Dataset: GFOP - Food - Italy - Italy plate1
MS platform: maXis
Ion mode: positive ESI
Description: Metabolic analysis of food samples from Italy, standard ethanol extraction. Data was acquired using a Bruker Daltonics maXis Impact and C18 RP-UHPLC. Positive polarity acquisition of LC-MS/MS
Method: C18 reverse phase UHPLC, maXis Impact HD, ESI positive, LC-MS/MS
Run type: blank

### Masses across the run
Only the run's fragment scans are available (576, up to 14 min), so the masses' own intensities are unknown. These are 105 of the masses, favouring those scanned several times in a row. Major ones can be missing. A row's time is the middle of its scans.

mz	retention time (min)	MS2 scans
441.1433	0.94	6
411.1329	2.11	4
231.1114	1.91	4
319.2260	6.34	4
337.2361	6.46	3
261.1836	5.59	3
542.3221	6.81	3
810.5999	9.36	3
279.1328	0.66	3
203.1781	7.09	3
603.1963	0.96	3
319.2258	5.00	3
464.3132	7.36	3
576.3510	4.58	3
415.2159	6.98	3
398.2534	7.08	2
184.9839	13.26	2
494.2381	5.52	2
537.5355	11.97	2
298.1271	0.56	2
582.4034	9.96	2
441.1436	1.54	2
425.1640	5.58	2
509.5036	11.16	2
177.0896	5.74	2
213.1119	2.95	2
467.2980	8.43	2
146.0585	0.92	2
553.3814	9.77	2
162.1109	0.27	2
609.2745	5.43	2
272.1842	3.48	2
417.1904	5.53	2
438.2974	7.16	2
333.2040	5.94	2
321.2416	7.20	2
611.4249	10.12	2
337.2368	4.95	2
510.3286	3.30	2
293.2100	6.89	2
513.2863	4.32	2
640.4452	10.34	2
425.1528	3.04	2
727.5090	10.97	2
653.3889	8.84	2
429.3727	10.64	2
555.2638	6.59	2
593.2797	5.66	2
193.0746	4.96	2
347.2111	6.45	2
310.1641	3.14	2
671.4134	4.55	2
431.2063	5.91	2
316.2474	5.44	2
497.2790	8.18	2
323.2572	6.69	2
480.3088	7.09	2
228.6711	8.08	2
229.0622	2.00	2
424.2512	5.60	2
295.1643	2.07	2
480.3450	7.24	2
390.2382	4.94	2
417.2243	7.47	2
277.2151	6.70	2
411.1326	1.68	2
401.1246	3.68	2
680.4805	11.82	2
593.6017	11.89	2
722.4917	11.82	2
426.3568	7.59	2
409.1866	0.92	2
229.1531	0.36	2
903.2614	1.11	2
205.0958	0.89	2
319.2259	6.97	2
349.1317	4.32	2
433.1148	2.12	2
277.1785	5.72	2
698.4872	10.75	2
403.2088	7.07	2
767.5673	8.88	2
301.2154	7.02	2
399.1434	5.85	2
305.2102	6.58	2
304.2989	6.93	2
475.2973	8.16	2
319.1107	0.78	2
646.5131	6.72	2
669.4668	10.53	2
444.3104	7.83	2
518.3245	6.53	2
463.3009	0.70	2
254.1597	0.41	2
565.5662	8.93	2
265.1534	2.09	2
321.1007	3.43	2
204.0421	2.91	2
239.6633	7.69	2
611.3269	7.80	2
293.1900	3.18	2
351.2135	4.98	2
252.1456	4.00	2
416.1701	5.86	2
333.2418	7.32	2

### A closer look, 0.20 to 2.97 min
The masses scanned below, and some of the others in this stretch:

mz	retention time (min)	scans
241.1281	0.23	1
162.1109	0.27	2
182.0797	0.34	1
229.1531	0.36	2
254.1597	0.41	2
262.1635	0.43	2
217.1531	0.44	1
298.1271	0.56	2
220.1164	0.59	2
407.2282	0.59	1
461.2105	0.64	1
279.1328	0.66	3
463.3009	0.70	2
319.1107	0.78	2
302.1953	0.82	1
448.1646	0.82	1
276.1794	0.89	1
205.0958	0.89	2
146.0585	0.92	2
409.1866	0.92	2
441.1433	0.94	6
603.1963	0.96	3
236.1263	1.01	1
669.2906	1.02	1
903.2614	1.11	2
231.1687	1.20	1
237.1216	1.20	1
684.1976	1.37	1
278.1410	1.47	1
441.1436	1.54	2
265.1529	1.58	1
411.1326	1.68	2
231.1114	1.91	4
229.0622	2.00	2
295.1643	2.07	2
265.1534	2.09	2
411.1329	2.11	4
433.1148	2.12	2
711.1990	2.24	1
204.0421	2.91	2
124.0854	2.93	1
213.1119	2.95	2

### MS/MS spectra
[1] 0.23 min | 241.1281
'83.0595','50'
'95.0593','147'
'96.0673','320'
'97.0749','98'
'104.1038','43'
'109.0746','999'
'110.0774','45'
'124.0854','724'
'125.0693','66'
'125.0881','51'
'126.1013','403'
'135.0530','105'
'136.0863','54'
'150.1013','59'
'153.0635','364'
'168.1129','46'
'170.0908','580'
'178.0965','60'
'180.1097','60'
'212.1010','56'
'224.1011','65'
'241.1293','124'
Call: [M+H]+, C10H16N4O3, Cn1cncc1CC(N=C(O)CCN)C(=O)O, Anserine [level 2].
Peak assignments: 83.0595 C4H7N2+ (*c1cncn1C); 95.0593 C5H7N2+ (*Cc1cncn1C); 97.0749 C5H9N2+ (*Cc1cncn1C); 109.0746 C6H9N2+ (C4H8N2O3 lost); 124.0854 C6H10N3+ (C4H7NO3 lost); 125.0693 C6H9N2O+ (C4H8N2O2 lost); 126.1013 C6H12N3+ (C4H5NO3 lost); 135.0530 C7H7N2O+ (C3H10N2O2 lost); 150.1013 C8H12N3+ (C2H5NO3 lost); 153.0635 C7H9N2O2+ (*C(Cc1cncn1C)C(=O)O); 170.0908 C7H12N3O2+ (C3H5NO lost); 180.1097 C9H14N3O+ (CH3NO2 lost); 212.1010 C9H14N3O3+ (CH3N lost); 224.1011 C10H14N3O3+ (NH3 lost); 241.1293 precursor

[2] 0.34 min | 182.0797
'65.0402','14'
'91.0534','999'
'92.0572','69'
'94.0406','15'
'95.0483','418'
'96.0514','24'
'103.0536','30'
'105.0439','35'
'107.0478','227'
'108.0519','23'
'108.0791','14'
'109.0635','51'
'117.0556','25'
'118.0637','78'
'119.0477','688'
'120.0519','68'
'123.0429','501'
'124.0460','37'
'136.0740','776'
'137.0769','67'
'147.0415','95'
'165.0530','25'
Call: [M+H]+ of Tyrosine (C9H11NO3); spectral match. NC(Cc1ccc(O)cc1)C(=O)O.
Peak assignments: 91.0534 C7H7+ benzyl/tropylium; 95.0483 C6H7O+ (*c1ccc(O)cc1); 103.0536 C8H7+ (CH5NO3 lost); 107.0478 C7H7O+ hydroxybenzyl; 109.0635 C7H9O+ (*Cc1ccc(O)cc1); 118.0637 C8H8N+ (CH2O2 + H2O lost); 119.0477 C8H7O+ (CH5NO2 lost); 123.0429 C7H7O2+ (C2H5NO lost); 136.0740 C8H10NO+ tyrosine immonium; 147.0415 C9H7O2+ (H2O + NH3 lost); 165.0530 C9H9O3+ (NH3 lost)

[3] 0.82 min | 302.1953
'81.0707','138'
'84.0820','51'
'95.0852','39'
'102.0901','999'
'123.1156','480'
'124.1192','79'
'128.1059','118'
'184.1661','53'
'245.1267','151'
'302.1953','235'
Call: [M+H]+ of C15H27NO5; best candidate, uncertain: CC1(C)CC(OC(=O)CCC(=O)O)CC(C)(C)N1CCO.
Chance of each structure for C15H27NO5 [M+H]+: CC1(C)CC(OC(=O)CCC(=O)O)CC(C)(C)N1CCO (0.65); CC1(C)CC(O)CC(C)(C)N1CCOC(=O)CCC(=O)O (0.05); CCON1C(C)(C)CC(OC(=O)CCC(=O)O)CC1(C)C (0.04); CC(O)N1C(C)(C)CC(OC(=O)CCC(=O)O)CC1(C)C (0.03); none of these (0.23)
Peak assignments: 81.0707 C6H9+; 102.0901 C5H12NO+; 123.1156 C9H15+ (C6H13NO5 lost); 128.1059 C7H14NO+ (C8H14O4 lost); 184.1661 C11H22NO+ (C4H6O4 lost); 302.1953 precursor

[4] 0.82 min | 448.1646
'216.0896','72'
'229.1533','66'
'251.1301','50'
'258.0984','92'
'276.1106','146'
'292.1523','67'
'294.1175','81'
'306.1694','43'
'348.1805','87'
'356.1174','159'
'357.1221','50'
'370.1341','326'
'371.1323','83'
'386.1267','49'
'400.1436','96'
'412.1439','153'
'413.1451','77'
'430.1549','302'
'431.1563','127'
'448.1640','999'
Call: Mass differences fit H2O to 430.1549, 2 H2O to 412.1439. Formula: undetermined. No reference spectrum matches.

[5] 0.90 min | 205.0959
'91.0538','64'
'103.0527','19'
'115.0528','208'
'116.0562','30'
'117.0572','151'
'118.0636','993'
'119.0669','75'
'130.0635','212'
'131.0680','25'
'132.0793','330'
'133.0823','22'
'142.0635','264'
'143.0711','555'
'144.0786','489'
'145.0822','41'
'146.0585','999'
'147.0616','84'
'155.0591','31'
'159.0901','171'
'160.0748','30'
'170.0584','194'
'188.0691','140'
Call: Tryptophan, C11H12N2O2, [M+H]+, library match (level 2). SMILES NC(Cc1c[nH]c2ccccc12)C(=O)O. (Organoheterocyclic compounds / Indoles and derivatives).
Peak assignments: 91.0538 C7H7+ (C4H6N2O2 lost); 115.0528 C9H7+ (C2H6N2O2 lost); 118.0636 C8H8N+ (*c1c[nH]c2ccccc12); 130.0635 C9H8N+ indolylmethyl (quinolinium); 132.0793 C9H10N+ (*Cc1c[nH]c2ccccc12); 142.0635 C10H8N+ (CH5NO2 lost); 144.0786 C10H10N+ (CH3NO2 lost); 146.0585 C9H8NO+ (C2H5NO lost); 159.0901 C10H11N2+ tryptophan immonium; 170.0584 C11H8NO+ (H2O + NH3 lost); 188.0691 C11H10NO2+ (NH3 lost)

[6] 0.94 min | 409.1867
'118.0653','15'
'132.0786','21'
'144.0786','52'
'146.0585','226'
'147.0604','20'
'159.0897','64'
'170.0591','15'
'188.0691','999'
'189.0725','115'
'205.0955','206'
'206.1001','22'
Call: Elutes with scan 5, and the two masses fit one molecule, C11H12N2O2, as [M+H]+ there and [2M+H]+ here. The ion is then C22H25N4O4+.
Peak assignments: 144.0786 C10H10N+; 146.0585 C9H8NO+; 159.0897 C10H11N2+; 188.0691 C11H10NO2+; 205.0955 C11H13N2O2+

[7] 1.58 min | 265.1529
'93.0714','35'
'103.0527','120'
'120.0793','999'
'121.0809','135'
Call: Tentatively Phenylalanylvaline, CC(C)C(NC(=O)C(N)Cc1ccccc1)C(=O)O or a related isomer (C14H20N2O3, [M+H]+).
Peak assignments: 103.0527 C8H7+ (C6H14N2O3 lost); 120.0793 C8H10N+ (C6H11NO3 lost)

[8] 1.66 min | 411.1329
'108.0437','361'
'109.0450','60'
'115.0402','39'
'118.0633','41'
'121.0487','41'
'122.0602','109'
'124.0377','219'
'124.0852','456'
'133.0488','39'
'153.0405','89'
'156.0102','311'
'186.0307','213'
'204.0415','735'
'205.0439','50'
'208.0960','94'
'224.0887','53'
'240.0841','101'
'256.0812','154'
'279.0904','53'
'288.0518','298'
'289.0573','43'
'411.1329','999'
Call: Likely formula C17H22N4O6S ([M+H]+, ion C17H23N4O6S+).
Chance of each structure for C17H22N4O6S [M+H]+: Cc1cc(C)nc(NS(=O)(=O)c2ccc(NC3OCC(O)C(O)C3O)cc2)n1 (in silico) (0.16); Cc1cc(C)nc(NS(=O)(=O)c2ccc(NC3OC(CO)C(O)C3O)cc2)n1 (in silico) (0.04); none of these (0.80)
Peak assignments: 108.0437 C6H6NO+; 118.0633 C8H8N+; 122.0602 C7H8NO+; 124.0377 C6H6NO2+; 124.0852 C6H10N3+; 156.0102 C6H6NO2S+; 224.0887 C11H14NO4+ (C6H9N3O2S lost); 279.0904 C12H15N4O2S+ (C5H8O4 lost); 288.0518 C11H14NO6S+ (C6H9N3 lost); 411.1329 precursor

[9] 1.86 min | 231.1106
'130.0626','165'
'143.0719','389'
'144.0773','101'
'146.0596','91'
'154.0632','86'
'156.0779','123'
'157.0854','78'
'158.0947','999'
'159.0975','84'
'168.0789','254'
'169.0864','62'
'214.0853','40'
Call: Neutral formula C13H14N2O2 ([M+H]+); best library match Tetrahydroharman-3-carboxylic acid, SMILES CC1NC(C(=O)O)Cc2c1[nH]c1ccccc21. Class: Alkaloids and derivatives > Harmala alkaloids.
Peak assignments: 130.0626 C9H8N+ indolylmethyl (quinolinium); 146.0596 C9H8NO+ (C4H7NO lost); 154.0632 C11H8N+ (C2H7NO2 lost); 156.0779 C11H10N+ (C2H5NO2 lost); 158.0947 C11H12N+ (C2H3NO2 lost); 168.0789 C12H10N+ (CH5NO2 lost); 214.0853 C13H12NO2+ (NH3 lost)

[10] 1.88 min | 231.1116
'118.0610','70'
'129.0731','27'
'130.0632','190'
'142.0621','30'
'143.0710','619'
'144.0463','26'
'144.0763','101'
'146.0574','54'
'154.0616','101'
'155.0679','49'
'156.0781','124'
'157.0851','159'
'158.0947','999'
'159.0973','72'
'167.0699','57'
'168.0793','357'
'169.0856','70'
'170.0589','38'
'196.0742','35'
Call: Tetrahydroharman-3-carboxylic acid, C13H14N2O2, [M+H]+, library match (level 2). SMILES CC1NC(C(=O)O)Cc2c1[nH]c1ccccc21.
Peak assignments: 130.0632 C9H8N+ indolylmethyl (quinolinium); 142.0621 C10H8N+ (C3H7NO2 lost); 146.0574 C9H8NO+ (C4H7NO lost); 156.0781 C11H10N+ (C2H5NO2 lost); 158.0947 C11H12N+ (C2H3NO2 lost); 168.0793 C12H10N+ (CH5NO2 lost); 196.0742 C13H10NO+ (H2O + NH3 lost)

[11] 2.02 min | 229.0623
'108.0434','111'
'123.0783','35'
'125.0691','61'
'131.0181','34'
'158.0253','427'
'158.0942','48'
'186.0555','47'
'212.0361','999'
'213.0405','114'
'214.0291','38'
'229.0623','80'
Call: Likely formula C9H12N2O3S ([M+H]+, ion C9H13N2O3S+).
Peak assignments: 108.0434 C6H6NO+ (C3H7NO2S lost); 125.0691 C6H9N2O+ (C3H4O2S lost); 158.0253 C6H8NO2S+ (C3H5NO lost); 186.0555 C8H12NO2S+ (HNCO lost); 212.0361 C9H10NO3S+ (NH3 lost); 229.0623 precursor

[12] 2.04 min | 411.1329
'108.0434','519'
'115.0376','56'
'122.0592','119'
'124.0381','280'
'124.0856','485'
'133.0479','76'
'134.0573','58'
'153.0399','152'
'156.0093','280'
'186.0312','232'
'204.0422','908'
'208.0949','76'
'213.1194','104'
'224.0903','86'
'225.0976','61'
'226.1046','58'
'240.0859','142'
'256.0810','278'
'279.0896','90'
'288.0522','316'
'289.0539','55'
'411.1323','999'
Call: Likely formula C17H22N4O6S ([M+H]+, ion C17H23N4O6S+).
Chance of each structure for C17H22N4O6S [M+H]+: Cc1cc(C)nc(NS(=O)(=O)c2ccc(NC3OCC(O)C(O)C3O)cc2)n1 (in silico) (0.16); Cc1cc(C)nc(NS(=O)(=O)c2ccc(NC3OC(CO)C(O)C3O)cc2)n1 (in silico) (0.04); none of these (0.80)
Peak assignments: 108.0434 C6H6NO+; 115.0376 C5H7O3+; 122.0592 C7H8NO+; 124.0381 C6H6NO2+; 124.0856 C6H10N3+; 153.0399 C5H5N4O2+; 156.0093 C6H6NO2S+; 208.0949 C11H14NO3+; 224.0903 C11H14NO4+ (C6H9N3O2S lost); 226.1046 C11H16NO4+ (C6H7N3O2S lost); 279.0896 C12H15N4O2S+ (C5H8O4 lost); 288.0522 C11H14NO6S+ (C6H9N3 lost); 411.1323 precursor

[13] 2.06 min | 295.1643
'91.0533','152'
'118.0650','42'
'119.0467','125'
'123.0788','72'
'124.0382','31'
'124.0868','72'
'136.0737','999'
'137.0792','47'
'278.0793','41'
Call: [M+H]+ of C15H22N2O4: H-Tyr-Leu-OH, CC(C)CC(NC(=O)C(N)Cc1ccc(O)cc1)C(=O)O, or an isomer much like it. Likely class: Carboxylic acids and derivatives.
Chance of each structure for C15H22N2O4 [M+H]+: H-Tyr-Leu-OH, CC(C)CC(NC(=O)C(N)Cc1ccc(O)cc1)C(=O)O (0.40); H-Tyr-Ile-OH, CCC(C)C(NC(=O)C(N)Cc1ccc(O)cc1)C(=O)O (0.09); none of these (0.51)
Peak assignments: 91.0533 C7H7+; 118.0650 C8H8N+ (C7H15NO4 lost); 119.0467 C8H7O+ (C7H16N2O3 lost); 123.0788 C8H11O+ (C7H12N2O3 lost); 136.0737 C8H10NO+ (C7H13NO3 lost)

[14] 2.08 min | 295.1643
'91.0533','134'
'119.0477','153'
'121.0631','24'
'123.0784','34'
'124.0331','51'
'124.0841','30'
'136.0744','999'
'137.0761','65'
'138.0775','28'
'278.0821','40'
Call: Putatively H-Tyr-Leu-OH (C15H22N2O4, [M+H]+): CC(C)CC(NC(=O)C(N)Cc1ccc(O)cc1)C(=O)O Could also be H-Tyr-Ile-OH (CCC(C)C(NC(=O)C(N)Cc1ccc(O)cc1)C(=O)O).
Peak assignments: 91.0533 C7H7+; 119.0477 C8H7O+ (C7H16N2O3 lost); 121.0631 C8H9O+ (C7H14N2O3 lost); 136.0744 C8H10NO+ (C7H13NO3 lost)

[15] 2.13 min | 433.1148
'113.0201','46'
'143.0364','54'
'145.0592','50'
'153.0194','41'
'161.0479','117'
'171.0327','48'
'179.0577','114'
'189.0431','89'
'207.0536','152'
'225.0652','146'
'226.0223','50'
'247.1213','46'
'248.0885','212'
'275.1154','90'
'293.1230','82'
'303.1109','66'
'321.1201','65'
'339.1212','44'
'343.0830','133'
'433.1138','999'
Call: Elutes with scan 12, and together they fit one molecule, C17H22N4O6S, as [M+H]+ there and [M+Na]+ here. The ion is then C17H22N4NaO6S+.
Peak assignments: 113.0201 C3H6NaO3+; 145.0592 C5H9N2O3+; 161.0479 C4H9N4OS+; 433.1138 precursor

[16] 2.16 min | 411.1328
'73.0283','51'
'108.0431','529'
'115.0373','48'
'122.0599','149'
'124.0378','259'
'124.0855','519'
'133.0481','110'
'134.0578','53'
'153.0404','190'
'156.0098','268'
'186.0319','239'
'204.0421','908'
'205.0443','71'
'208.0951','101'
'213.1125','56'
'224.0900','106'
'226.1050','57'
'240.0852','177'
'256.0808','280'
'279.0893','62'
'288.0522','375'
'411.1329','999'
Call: Likely formula C17H22N4O6S ([M+H]+, ion C17H23N4O6S+).
Chance of each structure for C17H22N4O6S [M+H]+: Cc1cc(C)nc(NS(=O)(=O)c2ccc(NC3OCC(O)C(O)C3O)cc2)n1 (in silico) (0.16); Cc1cc(C)nc(NS(=O)(=O)c2ccc(NC3OC(CO)C(O)C3O)cc2)n1 (in silico) (0.04); none of these (0.80)
Peak assignments: 73.0283 C3H5O2+; 108.0431 C6H6NO+; 115.0373 C5H7O3+; 122.0599 C7H8NO+; 124.0378 C6H6NO2+; 124.0855 C6H10N3+; 134.0578 C8H8NO+; 156.0098 C6H6NO2S+; 208.0951 C11H14NO3+; 224.0900 C11H14NO4+ (C6H9N3O2S lost); 226.1050 C11H16NO4+ (C6H7N3O2S lost); 279.0893 C12H15N4O2S+ (C5H8O4 lost); 288.0522 C11H14NO6S+ (C6H9N3 lost); 411.1329 precursor

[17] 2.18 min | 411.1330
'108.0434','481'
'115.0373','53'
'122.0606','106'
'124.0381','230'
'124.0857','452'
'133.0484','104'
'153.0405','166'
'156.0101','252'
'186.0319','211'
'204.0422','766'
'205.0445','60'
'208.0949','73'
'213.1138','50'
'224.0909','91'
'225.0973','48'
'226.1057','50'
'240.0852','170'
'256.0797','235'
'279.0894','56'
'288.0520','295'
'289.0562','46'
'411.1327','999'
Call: Likely formula C17H22N4O6S ([M+H]+, ion C17H23N4O6S+).
Chance of each structure for C17H22N4O6S [M+H]+: Cc1cc(C)nc(NS(=O)(=O)c2ccc(NC3OCC(O)C(O)C3O)cc2)n1 (in silico) (0.16); Cc1cc(C)nc(NS(=O)(=O)c2ccc(NC3OC(CO)C(O)C3O)cc2)n1 (in silico) (0.04); none of these (0.80)
Peak assignments: 108.0434 C6H6NO+; 115.0373 C5H7O3+; 124.0381 C6H6NO2+; 124.0857 C6H10N3+; 156.0101 C6H6NO2S+; 208.0949 C11H14NO3+; 226.1057 C11H16NO4+ (C6H7N3O2S lost); 279.0894 C12H15N4O2S+ (C5H8O4 lost); 288.0520 C11H14NO6S+ (C6H9N3 lost); 411.1327 precursor

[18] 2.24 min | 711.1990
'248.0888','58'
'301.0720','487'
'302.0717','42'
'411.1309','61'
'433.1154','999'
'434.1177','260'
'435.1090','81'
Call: Tentative formulas, best first: C28H39O21+ 0.13. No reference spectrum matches.

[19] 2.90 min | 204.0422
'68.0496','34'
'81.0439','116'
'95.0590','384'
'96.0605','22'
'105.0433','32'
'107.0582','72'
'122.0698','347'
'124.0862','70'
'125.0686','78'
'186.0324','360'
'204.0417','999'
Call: Composition C6H10N3O3S+; not identified further.
Peak assignments: 68.0496 C4H6N+ (C2H4N2O3S lost); 81.0439 C4H5N2+ (C2H5NO3S lost); 95.0590 C5H7N2+ (CH3NO3S lost); 105.0433 C6H5N2+; 107.0582 C6H7N2+ (H3NO3S lost); 122.0698 C6H8N3+ (H2O3S lost); 124.0862 C6H10N3+ (SO3 lost); 125.0686 C6H9N2O+ (HNO2S lost); 186.0324 C6H8N3O2S+ (H2O lost); 204.0417 precursor

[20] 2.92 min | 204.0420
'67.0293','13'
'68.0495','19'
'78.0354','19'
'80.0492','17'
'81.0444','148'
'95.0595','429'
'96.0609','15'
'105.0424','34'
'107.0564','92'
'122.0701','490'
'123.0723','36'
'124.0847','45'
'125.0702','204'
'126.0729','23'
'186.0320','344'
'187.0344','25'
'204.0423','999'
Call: Likely formula C6H9N3O3S ([M+H]+, ion C6H10N3O3S+).
Peak assignments: 81.0444 C4H5N2+ (C2H5NO3S lost); 95.0595 C5H7N2+ (CH3NO3S lost); 105.0424 C6H5N2+; 122.0701 C6H8N3+ (H2O3S lost); 124.0847 C6H10N3+ (SO3 lost); 125.0702 C6H9N2O+ (HNO2S lost); 186.0320 C6H8N3O2S+ (H2O lost); 204.0423 precursor

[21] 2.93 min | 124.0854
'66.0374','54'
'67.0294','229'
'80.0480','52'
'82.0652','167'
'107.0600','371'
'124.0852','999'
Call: [M+H]+ of C6H9N3, probably 2-amino-4,6-dimethylpyrimidine, Cc1cc(C)nc(N)n1.
Chance of each structure for C6H9N3 [M+H]+: 2-amino-4,6-dimethylpyrimidine, Cc1cc(C)nc(N)n1 (0.74); benzene-1,2,4-triamine, Nc1ccc(N)c(N)c1 (0.04); none of these (0.22)
Peak assignments: 67.0294 C3H3N2+ (C3H7N lost); 80.0480 C5H6N+ (CH4N2 lost); 82.0652 C5H8N+ (CH2N2 lost); 107.0600 C6H7N2+ (NH3 lost); 124.0852 precursor

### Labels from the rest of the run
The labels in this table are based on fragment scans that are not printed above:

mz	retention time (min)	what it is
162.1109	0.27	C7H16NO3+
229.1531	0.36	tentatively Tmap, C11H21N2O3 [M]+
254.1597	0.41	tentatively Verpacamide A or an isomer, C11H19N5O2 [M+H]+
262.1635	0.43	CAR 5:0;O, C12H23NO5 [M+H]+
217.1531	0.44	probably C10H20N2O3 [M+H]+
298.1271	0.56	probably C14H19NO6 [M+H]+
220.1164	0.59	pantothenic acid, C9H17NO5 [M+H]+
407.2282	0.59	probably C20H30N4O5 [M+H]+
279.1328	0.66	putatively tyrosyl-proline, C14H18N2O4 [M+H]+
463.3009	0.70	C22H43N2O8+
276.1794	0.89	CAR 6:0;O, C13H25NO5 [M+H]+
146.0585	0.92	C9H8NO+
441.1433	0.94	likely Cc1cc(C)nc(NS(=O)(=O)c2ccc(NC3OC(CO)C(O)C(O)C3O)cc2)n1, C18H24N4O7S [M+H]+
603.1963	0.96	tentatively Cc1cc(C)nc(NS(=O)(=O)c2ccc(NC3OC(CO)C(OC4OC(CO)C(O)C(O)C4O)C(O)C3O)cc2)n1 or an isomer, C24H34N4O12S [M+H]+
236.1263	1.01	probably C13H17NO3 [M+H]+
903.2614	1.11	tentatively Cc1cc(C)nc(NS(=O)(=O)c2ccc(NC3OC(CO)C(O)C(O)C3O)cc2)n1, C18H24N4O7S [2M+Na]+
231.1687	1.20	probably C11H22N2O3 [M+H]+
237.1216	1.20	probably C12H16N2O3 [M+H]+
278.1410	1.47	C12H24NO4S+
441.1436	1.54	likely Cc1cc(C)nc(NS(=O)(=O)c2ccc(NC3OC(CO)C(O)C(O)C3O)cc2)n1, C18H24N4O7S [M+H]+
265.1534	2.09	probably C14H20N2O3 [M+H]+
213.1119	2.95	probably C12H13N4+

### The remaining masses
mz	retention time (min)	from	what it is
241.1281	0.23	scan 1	putatively Anserine, C10H16N4O3 [M+H]+
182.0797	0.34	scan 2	putatively Tyrosine, C9H11NO3 [M+H]+
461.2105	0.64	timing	probably [2M+Na]+ of the molecule that gives 220.1164 (pantothenic acid)
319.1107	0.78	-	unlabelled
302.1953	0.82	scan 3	tentatively CC1(C)CC(OC(=O)CCC(=O)O)CC(C)(C)N1CCO, C15H27NO5 [M+H]+, usually a lab contaminant
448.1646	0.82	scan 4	unlabelled
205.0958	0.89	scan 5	putatively Tryptophan, C11H12N2O2 [M+H]+
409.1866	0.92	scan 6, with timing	probably [2M+H]+ of the molecule that gives 205.0958 (putatively Tryptophan)
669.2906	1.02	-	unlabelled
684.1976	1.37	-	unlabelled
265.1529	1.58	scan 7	tentatively Phenylalanylvaline or an isomer, C14H20N2O3 [M+H]+
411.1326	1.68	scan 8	probably C17H22N4O6S [M+H]+
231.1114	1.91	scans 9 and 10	putatively Tetrahydroharman-3-carboxylic acid, C13H14N2O2 [M+H]+
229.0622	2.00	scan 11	probably C9H12N2O3S [M+H]+
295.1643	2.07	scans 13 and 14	H-Tyr-Leu-OH or an isomer, C15H22N2O4 [M+H]+
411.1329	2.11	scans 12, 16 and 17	probably C17H22N4O6S [M+H]+
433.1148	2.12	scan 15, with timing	probably [M+Na]+ of the molecule that gives 411.1329 (C17H22N4O6S)
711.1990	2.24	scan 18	unlabelled
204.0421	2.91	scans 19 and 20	probably C6H9N3O3S [M+H]+
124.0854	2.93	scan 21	likely 2-amino-4,6-dimethylpyrimidine, C6H9N3 [M+H]+

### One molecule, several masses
- At 0.59 min, 2 masses probably come from one molecule, pantothenic acid (C9H17NO5): 220.1164 [M+H]+ and 461.2105 [2M+Na]+.
- At 0.89 min, 2 masses probably come from one molecule, putatively Tryptophan (C11H12N2O2): 205.0958 [M+H]+ and 409.1866 [2M+H]+.
- At 2.11 min, 2 masses probably come from one molecule, C17H22N4O6S: 411.1329 [M+H]+ and 433.1148 [M+Na]+.